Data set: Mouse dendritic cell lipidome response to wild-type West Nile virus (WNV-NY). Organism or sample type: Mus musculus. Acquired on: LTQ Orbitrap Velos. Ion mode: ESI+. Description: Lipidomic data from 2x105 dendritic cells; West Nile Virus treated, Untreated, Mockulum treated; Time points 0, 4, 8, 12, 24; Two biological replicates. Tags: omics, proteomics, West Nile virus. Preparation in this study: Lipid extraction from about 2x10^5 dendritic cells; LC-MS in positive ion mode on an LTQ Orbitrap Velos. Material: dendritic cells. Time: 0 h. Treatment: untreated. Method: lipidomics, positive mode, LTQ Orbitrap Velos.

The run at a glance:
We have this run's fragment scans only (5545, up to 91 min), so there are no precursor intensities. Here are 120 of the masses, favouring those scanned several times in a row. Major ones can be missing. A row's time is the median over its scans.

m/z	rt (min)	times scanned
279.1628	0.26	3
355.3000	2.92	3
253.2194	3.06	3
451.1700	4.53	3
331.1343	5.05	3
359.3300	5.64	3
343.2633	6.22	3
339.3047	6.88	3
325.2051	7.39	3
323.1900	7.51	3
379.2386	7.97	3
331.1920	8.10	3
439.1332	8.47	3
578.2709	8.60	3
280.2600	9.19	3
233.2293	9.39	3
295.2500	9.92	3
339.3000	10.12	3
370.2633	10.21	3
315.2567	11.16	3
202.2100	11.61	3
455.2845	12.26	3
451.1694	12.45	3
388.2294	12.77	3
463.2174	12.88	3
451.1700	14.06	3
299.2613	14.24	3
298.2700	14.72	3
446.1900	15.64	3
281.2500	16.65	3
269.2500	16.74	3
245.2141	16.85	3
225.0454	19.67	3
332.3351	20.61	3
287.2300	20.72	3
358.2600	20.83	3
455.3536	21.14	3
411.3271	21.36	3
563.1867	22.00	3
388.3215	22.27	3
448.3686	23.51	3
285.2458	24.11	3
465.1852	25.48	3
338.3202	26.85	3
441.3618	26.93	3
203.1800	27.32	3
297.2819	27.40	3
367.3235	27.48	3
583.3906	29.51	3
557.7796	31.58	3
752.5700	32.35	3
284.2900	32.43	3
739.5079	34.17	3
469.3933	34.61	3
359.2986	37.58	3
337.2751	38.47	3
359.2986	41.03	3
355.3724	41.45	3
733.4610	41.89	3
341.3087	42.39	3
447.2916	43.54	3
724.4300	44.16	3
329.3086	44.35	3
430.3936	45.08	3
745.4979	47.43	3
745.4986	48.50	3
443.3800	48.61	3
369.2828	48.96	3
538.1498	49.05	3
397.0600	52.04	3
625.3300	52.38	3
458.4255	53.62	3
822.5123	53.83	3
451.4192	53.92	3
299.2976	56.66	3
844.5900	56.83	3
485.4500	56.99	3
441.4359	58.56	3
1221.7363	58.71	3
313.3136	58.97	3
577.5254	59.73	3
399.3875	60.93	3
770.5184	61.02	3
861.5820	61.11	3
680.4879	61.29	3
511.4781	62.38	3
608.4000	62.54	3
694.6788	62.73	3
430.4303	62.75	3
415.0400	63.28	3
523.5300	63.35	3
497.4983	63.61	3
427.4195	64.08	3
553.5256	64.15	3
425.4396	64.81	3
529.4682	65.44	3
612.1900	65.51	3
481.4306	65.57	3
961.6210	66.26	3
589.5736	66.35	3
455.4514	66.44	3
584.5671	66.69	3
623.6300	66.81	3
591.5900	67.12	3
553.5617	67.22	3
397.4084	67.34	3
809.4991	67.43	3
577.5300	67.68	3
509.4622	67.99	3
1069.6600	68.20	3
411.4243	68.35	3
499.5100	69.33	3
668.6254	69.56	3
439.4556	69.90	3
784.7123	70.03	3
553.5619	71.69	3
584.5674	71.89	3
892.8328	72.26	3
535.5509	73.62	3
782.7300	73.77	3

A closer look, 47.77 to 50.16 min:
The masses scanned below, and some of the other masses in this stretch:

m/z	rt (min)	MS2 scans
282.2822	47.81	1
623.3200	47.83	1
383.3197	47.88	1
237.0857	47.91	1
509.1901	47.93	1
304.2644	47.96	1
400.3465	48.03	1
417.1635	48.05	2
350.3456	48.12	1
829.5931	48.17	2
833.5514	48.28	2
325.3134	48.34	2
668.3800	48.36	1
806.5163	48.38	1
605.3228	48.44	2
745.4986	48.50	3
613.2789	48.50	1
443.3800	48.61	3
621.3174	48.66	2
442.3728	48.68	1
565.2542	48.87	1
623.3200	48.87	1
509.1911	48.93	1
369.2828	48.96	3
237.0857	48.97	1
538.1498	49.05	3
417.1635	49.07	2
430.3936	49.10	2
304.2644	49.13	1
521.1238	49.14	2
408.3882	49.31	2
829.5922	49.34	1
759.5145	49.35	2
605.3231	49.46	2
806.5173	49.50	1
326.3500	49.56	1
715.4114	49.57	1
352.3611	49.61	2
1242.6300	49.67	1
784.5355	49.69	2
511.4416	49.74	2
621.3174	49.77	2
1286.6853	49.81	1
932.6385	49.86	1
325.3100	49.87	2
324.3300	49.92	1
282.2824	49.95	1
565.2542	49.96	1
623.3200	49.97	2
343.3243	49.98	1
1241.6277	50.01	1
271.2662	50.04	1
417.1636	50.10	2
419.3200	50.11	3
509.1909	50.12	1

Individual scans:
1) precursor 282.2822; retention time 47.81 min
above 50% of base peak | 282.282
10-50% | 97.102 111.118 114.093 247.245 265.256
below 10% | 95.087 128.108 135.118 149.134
Probably FA 18:1 amide, C18H35NO, as [M+H]+. (p = 0.75).
Annotated peaks:
m/z 95.087 C7H11+
m/z 97.102 C7H13+
m/z 111.118 C8H15+
m/z 114.093 C6H12NO+
m/z 128.108 C7H14NO+
m/z 135.118 C10H15+
m/z 149.134 C11H17+
m/z 247.245 C18H31+ loss of H2O + NH3
m/z 265.256 C18H33O+ loss of NH3
m/z 282.282 C18H36NO+ (precursor)

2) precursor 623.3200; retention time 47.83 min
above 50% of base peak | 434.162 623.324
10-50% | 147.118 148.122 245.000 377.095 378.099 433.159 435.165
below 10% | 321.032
Ion formula probably C33H51O7P2+. What was isolated is the M+2 isotope of that ion. (p = 0.53)

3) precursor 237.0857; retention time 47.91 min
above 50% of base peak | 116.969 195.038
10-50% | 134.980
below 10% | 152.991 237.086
Probably not a sample metabolite as such: calcium adduct ion, CaC8H21O3S+. This scan alone may not settle the call. (p = 0.86)

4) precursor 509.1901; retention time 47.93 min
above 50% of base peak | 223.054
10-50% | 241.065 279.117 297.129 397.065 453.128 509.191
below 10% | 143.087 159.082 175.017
Likely metal adduct ion. (p = 0.66)

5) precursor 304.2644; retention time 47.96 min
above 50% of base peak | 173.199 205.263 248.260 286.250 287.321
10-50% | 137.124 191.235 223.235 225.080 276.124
Composition C18H35NNaO+; not identified further. Another ion of the same compound would help confirm this.

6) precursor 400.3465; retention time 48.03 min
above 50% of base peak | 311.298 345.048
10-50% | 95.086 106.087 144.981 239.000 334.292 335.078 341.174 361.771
Ion formula probably C23H46NO4+. This scan alone may not settle the call.

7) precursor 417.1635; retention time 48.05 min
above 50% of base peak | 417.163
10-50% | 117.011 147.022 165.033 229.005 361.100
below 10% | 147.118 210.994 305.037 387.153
[M+H]+ of C19H30O6P2; a weak lead is CC(C)(C)c1ccc(OP2OCC3(COP(O)OC3)CO2)c(C(C)(C)C)c1 or something close to it. (p = 0.52).
Annotated peaks:
m/z 147.022 C5H8O3P+
m/z 147.118 C11H15+
m/z 305.037 C11H15O6P2+
m/z 361.100 C15H23O6P2+ loss of C4H8
m/z 387.153 C18H29O5P2+ loss of CH2O
m/z 417.163 C19H31O6P2+ (precursor)
Ranked candidates for C19H30O6P2 [M+H]+:
CC(C)(C)c1ccc(OP2OCC3(COP(O)OC3)CO2)c(C(C)(C)C)c1 0.35
CC(C)(C)c1cccc(C(C)(C)C)c1OP1OCC2(COP(O)OC2)CO1 (in silico) 0.03
none of these 0.62

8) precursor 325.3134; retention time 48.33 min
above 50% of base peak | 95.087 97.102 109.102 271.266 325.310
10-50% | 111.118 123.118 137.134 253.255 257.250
Composition C21H41O2+; not identified further. (p = 0.94).
Annotated peaks:
m/z 95.087 C7H11+
m/z 97.102 C7H13+
m/z 109.102 C8H13+
m/z 111.118 C8H15+
m/z 123.118 C9H15+
m/z 137.134 C10H17+
m/z 253.255 C17H33O+ loss of C4H8O
m/z 257.250 C16H33O2+ loss of C5H8
m/z 271.266 C17H35O2+ loss of C4H6
m/z 325.310 C21H41O2+ (precursor)
Ranked candidates:
cyclobutyl heptadecanoate, CCCCCCCCCCCCCCCCC(=O)OC1CCC1 as [M+H]+ 0.18
CCCCCCCCCCCCCCCCC(=O)OC(C)C(C)O as [M+H-H2O]+ 0.03
none of these 0.79

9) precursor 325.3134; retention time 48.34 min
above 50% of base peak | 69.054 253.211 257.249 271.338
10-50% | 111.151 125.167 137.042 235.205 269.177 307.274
Composition C21H41O2+; not identified further. This scan alone may not settle the call. Much of the strong signal is not assigned to this ion.

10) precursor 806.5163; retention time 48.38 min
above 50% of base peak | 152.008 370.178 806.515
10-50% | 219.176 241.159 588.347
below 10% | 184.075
[M+Na]+ of C48H69N3O6; a weak lead is CC(C)Cc1cc(Cn2c(=O)n(Cc3cc(CC(C)C)c(O)c(C(C)(C)C)c3)c(=O)n(Cc3cc(CC(C)C)c(O)c(C(C)(C)C)c3)c2=O)cc(C(C)(C)C)c1O or something close to it. (p = 0.51).
Annotated peaks:
m/z 152.008 C3H3N3NaO3+
m/z 806.515 C48H69N3NaO6+ (precursor)

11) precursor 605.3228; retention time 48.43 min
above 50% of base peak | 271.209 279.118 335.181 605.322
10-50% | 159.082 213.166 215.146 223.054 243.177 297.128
Bis (2,4-di-tert-butylphenyl) pentaerythritol diphosphite, CC(C)(C)c1ccc(OP2OCC3(CO2)COP(Oc2ccc(C(C)(C)C)cc2C(C)(C)C)OC3)c(C(C)(C)C)c1 or a close isomer (C33H50O6P2, [M+H]+). (p = 0.91).
Annotated peaks:
m/z 159.082 C11H11O+
m/z 213.166 C16H21+
m/z 215.146 C15H19O+
m/z 243.177 C17H23O+
m/z 271.209 C19H27O+
m/z 605.322 C33H51O6P2+ (precursor)
Ranked candidates for C33H50O6P2 [M+H]+:
Bis (2,4-di-tert-butylphenyl) pentaerythritol diphosphite, CC(C)(C)c1ccc(OP2OCC3(CO2)COP(Oc2ccc(C(C)(C)C)cc2C(C)(C)C)OC3)c(C(C)(C)C)c1 0.41
none of these 0.59

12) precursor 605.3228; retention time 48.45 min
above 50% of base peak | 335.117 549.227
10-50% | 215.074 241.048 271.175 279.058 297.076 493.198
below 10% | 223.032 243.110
Composition C33H51O6P2+; not identified further. This scan alone may not settle the call.

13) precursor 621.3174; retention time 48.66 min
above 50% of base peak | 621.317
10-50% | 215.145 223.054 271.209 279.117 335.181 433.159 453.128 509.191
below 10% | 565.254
Likely formula C33H50O7P2 ([M+H]+, ion C33H51O7P2+). (p = 0.96).
Annotated peaks:
m/z 215.145 C15H19O+
m/z 271.209 C19H27O+
m/z 433.159 C19H31O7P2+
m/z 453.128 C21H27O7P2+
m/z 509.191 C25H35O7P2+
m/z 565.254 C29H43O7P2+ loss of C4H8
m/z 621.317 C33H51O7P2+ (precursor)

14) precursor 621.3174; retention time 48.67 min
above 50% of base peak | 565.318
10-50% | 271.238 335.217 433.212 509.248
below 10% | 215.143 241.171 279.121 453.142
Composition C33H51O7P2+; not identified further. This scan alone may not settle the call.

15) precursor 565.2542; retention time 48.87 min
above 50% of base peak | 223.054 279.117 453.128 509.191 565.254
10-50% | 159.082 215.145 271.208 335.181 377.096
Ion formula probably C29H43O7P2+. (p = 0.58).
Annotated peaks:
m/z 159.082 C11H11O+
m/z 215.145 C15H19O+
m/z 271.208 C19H27O+
m/z 377.096 C15H23O7P2+
m/z 453.128 C21H27O7P2+
m/z 509.191 C25H35O7P2+ loss of C4H8
m/z 565.254 C29H43O7P2+ (precursor)

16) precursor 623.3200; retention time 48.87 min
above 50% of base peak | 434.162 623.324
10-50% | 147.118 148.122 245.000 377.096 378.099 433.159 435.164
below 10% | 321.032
Ion formula probably C33H51O7P2+. What was isolated is the M+2 isotope of that ion. (p = 0.59)

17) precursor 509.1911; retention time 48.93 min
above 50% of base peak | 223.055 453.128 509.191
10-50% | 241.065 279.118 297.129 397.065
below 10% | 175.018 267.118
Likely metal adduct ion. (p = 0.66)

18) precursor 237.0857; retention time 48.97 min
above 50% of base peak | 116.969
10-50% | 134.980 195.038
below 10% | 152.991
Probably not a sample metabolite as such: calcium adduct ion, CaC8H21O3S+. This scan alone may not settle the call. (p = 0.68)

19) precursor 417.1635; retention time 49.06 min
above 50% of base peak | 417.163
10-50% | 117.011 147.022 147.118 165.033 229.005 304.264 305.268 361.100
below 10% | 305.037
Composition C19H31O6P2+; not identified further. (p = 0.92).
Annotated peaks:
m/z 147.022 C5H8O3P+
m/z 147.118 C11H15+
m/z 305.037 C11H15O6P2+
m/z 361.100 C15H23O6P2+ loss of C4H8
m/z 417.163 C19H31O6P2+ (precursor)

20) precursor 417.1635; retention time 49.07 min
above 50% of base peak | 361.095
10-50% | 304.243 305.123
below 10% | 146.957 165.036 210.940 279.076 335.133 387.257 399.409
Composition C19H31O6P2+; not identified further. This scan alone may not settle the call.

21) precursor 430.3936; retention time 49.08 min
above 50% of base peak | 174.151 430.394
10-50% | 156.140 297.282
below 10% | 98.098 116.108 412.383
Likely formula C25H51NO4 ([M+H]+, ion C25H52NO4+). (p = 0.98).
Annotated peaks:
m/z 156.140 C9H18NO+
m/z 174.151 C9H20NO2+
m/z 297.282 C19H37O2+
m/z 412.383 C25H50NO3+ loss of H2O
m/z 430.394 C25H52NO4+ (precursor)
Ranked candidates for C25H51NO4 [M+H]+:
CCCCCCCCCCCCCCCC(=O)OC(C)CN(CC(C)O)CC(C)O (in silico) 0.17
none of these 0.83

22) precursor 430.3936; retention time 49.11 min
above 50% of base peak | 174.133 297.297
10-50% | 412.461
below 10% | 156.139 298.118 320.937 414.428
Composition C25H52NO4+; not identified further. This scan alone may not settle the call.

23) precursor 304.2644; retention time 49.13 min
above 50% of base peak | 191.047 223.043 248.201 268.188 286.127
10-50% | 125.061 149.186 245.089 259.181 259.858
Ion formula probably C20H34NO+. This scan alone may not settle the call.

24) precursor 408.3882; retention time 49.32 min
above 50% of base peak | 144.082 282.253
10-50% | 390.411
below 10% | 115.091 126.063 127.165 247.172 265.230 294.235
Composition C26H50NO2+; not identified further. This scan alone may not settle the call.

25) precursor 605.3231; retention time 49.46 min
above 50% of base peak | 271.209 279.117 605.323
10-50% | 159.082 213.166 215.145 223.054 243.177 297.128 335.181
Bis (2,4-di-tert-butylphenyl) pentaerythritol diphosphite, CC(C)(C)c1ccc(OP2OCC3(CO2)COP(Oc2ccc(C(C)(C)C)cc2C(C)(C)C)OC3)c(C(C)(C)C)c1 or a close isomer (C33H50O6P2, [M+H]+). (p = 0.91). Class: Benzene and substituted derivatives.
Annotated peaks:
m/z 159.082 C11H11O+
m/z 213.166 C16H21+
m/z 215.145 C15H19O+
m/z 243.177 C17H23O+
m/z 271.209 C19H27O+
m/z 605.323 C33H51O6P2+ (precursor)
Ranked candidates for C33H50O6P2 [M+H]+:
Bis (2,4-di-tert-butylphenyl) pentaerythritol diphosphite, CC(C)(C)c1ccc(OP2OCC3(CO2)COP(Oc2ccc(C(C)(C)C)cc2C(C)(C)C)OC3)c(C(C)(C)C)c1 0.41
none of these 0.59

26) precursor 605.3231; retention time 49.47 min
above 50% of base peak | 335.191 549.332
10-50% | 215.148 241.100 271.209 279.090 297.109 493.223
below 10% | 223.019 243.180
Composition C33H51O6P2+; not identified further. This scan alone may not settle the call.

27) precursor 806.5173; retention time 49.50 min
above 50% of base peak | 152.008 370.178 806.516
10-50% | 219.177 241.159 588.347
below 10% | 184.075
[M+Na]+ of C48H69N3O6; a weak lead is CC(C)Cc1cc(Cn2c(=O)n(Cc3cc(CC(C)C)c(O)c(C(C)(C)C)c3)c(=O)n(Cc3cc(CC(C)C)c(O)c(C(C)(C)C)c3)c2=O)cc(C(C)(C)C)c1O or something close to it. (p = 0.51). Class: Benzene and substituted derivatives.
Annotated peaks:
m/z 152.008 C3H3N3NaO3+
m/z 806.516 C48H69N3NaO6+ (precursor)

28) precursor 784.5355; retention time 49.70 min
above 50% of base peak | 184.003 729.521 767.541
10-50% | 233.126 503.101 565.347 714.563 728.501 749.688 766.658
Ion formula probably C48H70N3O6+. Another ion of the same compound would help confirm this. (p = 0.70).
Annotated peaks:
m/z 565.347 C37H45N2O3+

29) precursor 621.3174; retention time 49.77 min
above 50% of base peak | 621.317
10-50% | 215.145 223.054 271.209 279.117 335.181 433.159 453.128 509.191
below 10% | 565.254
Likely formula C33H50O7P2 ([M+H]+, ion C33H51O7P2+). (p = 0.96).
Annotated peaks:
m/z 215.145 C15H19O+
m/z 271.209 C19H27O+
m/z 433.159 C19H31O7P2+
m/z 453.128 C21H27O7P2+
m/z 509.191 C25H35O7P2+
m/z 565.254 C29H43O7P2+ loss of C4H8
m/z 621.317 C33H51O7P2+ (precursor)

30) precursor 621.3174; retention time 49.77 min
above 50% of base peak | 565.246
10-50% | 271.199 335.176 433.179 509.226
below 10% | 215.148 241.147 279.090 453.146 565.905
Composition C33H51O7P2+; not identified further. This scan alone may not settle the call.

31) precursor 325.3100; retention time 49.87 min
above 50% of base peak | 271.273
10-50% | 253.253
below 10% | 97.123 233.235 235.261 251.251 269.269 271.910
Composition C21H41O2+; not identified further. This scan alone may not settle the call. Much of the strong signal is not assigned to this ion.

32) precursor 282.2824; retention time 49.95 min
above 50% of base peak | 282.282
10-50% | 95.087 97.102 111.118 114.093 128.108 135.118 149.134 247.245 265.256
A weak lead: FA 18:1 amide, C18H35NO, [M+H]+. (p = 0.51).
Annotated peaks:
m/z 95.087 C7H11+
m/z 97.102 C7H13+
m/z 111.118 C8H15+
m/z 114.093 C6H12NO+
m/z 128.108 C7H14NO+
m/z 135.118 C10H15+
m/z 149.134 C11H17+
m/z 247.245 C18H31+ loss of H2O + NH3
m/z 265.256 C18H33O+ loss of NH3
m/z 282.282 C18H36NO+ (precursor)

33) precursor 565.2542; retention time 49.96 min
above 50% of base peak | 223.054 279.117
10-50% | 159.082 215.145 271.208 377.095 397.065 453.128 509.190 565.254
Ion formula probably C29H43O7P2+. (p = 0.58).
Annotated peaks:
m/z 159.082 C11H11O+
m/z 215.145 C15H19O+
m/z 271.208 C19H27O+
m/z 377.095 C15H23O7P2+
m/z 397.065 C17H19O7P2+
m/z 453.128 C21H27O7P2+
m/z 509.190 C25H35O7P2+ loss of C4H8
m/z 565.254 C29H43O7P2+ (precursor)

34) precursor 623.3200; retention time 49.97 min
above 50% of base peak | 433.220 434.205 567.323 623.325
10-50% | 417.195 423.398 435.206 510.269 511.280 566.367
Ion formula probably C33H51O7P2+. What was isolated is the M+2 isotope of that ion.

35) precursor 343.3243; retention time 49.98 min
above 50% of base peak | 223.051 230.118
Ion formula probably C21H43O3+. This scan alone may not settle the call.

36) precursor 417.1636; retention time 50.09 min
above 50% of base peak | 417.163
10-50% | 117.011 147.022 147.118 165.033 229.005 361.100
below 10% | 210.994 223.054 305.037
[M+H]+ of C19H30O6P2; a weak lead is CC(C)(C)c1ccc(OP2OCC3(COP(O)OC3)CO2)c(C(C)(C)C)c1 or something close to it. (p = 0.52).
Annotated peaks:
m/z 147.022 C5H8O3P+
m/z 147.118 C11H15+
m/z 305.037 C11H15O6P2+
m/z 361.100 C15H23O6P2+ loss of C4H8
m/z 417.163 C19H31O6P2+ (precursor)
Ranked candidates for C19H30O6P2 [M+H]+:
CC(C)(C)c1ccc(OP2OCC3(COP(O)OC3)CO2)c(C(C)(C)C)c1 0.35
CC(C)(C)c1cccc(C(C)(C)C)c1OP1OCC2(COP(O)OC2)CO1 (in silico) 0.03
none of these 0.62

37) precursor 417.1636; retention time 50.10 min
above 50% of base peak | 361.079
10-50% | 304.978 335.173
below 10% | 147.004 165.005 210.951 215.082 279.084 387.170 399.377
Composition C19H31O6P2+; not identified further. This scan alone may not settle the call. Much of the strong signal is not assigned to this ion.

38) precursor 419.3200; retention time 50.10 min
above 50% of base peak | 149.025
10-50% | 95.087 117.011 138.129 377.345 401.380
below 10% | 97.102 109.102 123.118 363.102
Likely formula C26H42O4 ([M+H]+, ion C26H43O4+). (p = 0.71). Class: Benzene and substituted derivatives. This scan alone may not settle the call.
Annotated peaks:
m/z 95.087 C7H11+
m/z 97.102 C7H13+
m/z 109.102 C8H13+
m/z 123.118 C9H15+
m/z 149.025 C8H5O3+

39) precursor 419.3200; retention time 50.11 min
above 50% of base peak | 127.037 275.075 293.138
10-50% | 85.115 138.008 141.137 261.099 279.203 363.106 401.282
Ion formula probably C26H43O4+. This scan alone may not settle the call. Much of the strong signal is not assigned to this ion.

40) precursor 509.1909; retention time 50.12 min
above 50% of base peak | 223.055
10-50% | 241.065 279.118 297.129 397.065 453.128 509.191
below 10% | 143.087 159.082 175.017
Likely metal adduct ion. (p = 0.66)

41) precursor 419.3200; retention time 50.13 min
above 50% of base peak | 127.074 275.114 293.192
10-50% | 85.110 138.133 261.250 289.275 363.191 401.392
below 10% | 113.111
Ion formula probably C26H43O4+. This scan alone may not settle the call. Much of the strong signal is not assigned to this ion.

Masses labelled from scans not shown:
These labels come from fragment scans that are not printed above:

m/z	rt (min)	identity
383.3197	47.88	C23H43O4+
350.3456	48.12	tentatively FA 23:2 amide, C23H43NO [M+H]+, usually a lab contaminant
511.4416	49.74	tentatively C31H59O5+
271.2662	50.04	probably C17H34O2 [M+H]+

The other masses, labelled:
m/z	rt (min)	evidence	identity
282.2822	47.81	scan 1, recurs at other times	likely FA 18:1 amide, C18H35NO [M+H]+, usually a lab contaminant (perhaps background, or a peak's tail)
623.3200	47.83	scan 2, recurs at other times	perhaps an isotope peak of C33H51O7P2+ (perhaps background, or a peak's tail)
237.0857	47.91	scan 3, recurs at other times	probably a calcium adduct ion (perhaps background, or a peak's tail)
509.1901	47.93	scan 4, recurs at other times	probably a metal adduct ion (perhaps background, or a peak's tail)
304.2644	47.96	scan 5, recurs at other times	probably C18H35NNaO+ (perhaps background, or a peak's tail)
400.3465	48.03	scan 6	tentatively C23H46NO4+
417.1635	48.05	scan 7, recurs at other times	tentatively CC(C)(C)c1ccc(OP2OCC3(COP(O)OC3)CO2)c(C(C)(C)C)c1 or an isomer, C19H30O6P2 [M+H]+, usually a lab contaminant (perhaps background, or a peak's tail)
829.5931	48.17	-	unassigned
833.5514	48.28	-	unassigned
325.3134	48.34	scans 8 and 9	C21H41O2+
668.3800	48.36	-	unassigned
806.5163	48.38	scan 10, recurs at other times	tentatively CC(C)Cc1cc(Cn2c(=O)n(Cc3cc(CC(C)C)c(O)c(C(C)(C)C)c3)c(=O)n(Cc3cc(CC(C)C)c(O)c(C(C)(C)C)c3)c2=O)cc(C(C)(C)C)c1O or an isomer, C48H69N3O6 [M+Na]+, usually a lab contaminant (perhaps background, or a peak's tail)
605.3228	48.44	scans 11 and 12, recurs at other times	Bis (2,4-di-tert-butylphenyl) pentaerythritol diphosphite or an isomer, C33H50O6P2 [M+H]+, usually a lab contaminant (perhaps background, or a peak's tail)
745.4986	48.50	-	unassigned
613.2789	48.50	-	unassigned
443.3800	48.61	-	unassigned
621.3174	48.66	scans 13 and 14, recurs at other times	probably C33H50O7P2 [M+H]+ (perhaps background, or a peak's tail)
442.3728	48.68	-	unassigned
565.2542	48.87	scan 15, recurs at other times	tentatively C29H43O7P2+ (perhaps background, or a peak's tail)
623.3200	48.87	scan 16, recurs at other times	perhaps an isotope peak of C33H51O7P2+ (perhaps background, or a peak's tail)
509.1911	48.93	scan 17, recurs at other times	probably a metal adduct ion (perhaps background, or a peak's tail)
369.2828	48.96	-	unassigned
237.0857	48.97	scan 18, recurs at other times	probably a calcium adduct ion (perhaps background, or a peak's tail)
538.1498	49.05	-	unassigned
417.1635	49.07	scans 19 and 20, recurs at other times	C19H31O6P2+ (perhaps background, or a peak's tail)
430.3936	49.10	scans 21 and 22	probably C25H51NO4 [M+H]+
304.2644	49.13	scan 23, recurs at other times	tentatively C20H34NO+ (perhaps background, or a peak's tail)
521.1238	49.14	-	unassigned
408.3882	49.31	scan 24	probably C26H50NO2+
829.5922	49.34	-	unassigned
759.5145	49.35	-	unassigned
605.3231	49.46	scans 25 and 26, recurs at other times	Bis (2,4-di-tert-butylphenyl) pentaerythritol diphosphite or an isomer, C33H50O6P2 [M+H]+, usually a lab contaminant (perhaps background, or a peak's tail)
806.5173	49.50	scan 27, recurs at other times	tentatively CC(C)Cc1cc(Cn2c(=O)n(Cc3cc(CC(C)C)c(O)c(C(C)(C)C)c3)c(=O)n(Cc3cc(CC(C)C)c(O)c(C(C)(C)C)c3)c2=O)cc(C(C)(C)C)c1O or an isomer, C48H69N3O6 [M+Na]+, usually a lab contaminant (perhaps background, or a peak's tail)
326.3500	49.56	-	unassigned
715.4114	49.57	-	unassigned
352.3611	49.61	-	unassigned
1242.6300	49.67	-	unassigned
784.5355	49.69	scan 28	tentatively C48H70N3O6+
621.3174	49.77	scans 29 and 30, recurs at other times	probably C33H50O7P2 [M+H]+ (perhaps background, or a peak's tail)
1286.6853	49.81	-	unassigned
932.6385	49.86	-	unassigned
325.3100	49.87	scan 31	probably C21H41O2+ (the spectrum may be mixed)
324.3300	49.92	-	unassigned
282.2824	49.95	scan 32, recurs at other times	tentatively FA 18:1 amide, C18H35NO [M+H]+, usually a lab contaminant (perhaps background, or a peak's tail)
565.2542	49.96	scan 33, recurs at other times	tentatively C29H43O7P2+ (perhaps background, or a peak's tail)
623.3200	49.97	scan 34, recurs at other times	perhaps an isotope peak of C33H51O7P2+ (perhaps background, or a peak's tail)
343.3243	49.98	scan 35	tentatively C21H43O3+
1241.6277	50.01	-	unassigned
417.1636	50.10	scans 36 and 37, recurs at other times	tentatively CC(C)(C)c1ccc(OP2OCC3(COP(O)OC3)CO2)c(C(C)(C)C)c1 or an isomer, C19H30O6P2 [M+H]+, usually a lab contaminant (perhaps background, or a peak's tail)
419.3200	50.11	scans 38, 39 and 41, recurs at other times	probably C26H42O4 [M+H]+ (perhaps background, or a peak's tail)
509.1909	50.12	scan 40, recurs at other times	probably a metal adduct ion (perhaps background, or a peak's tail)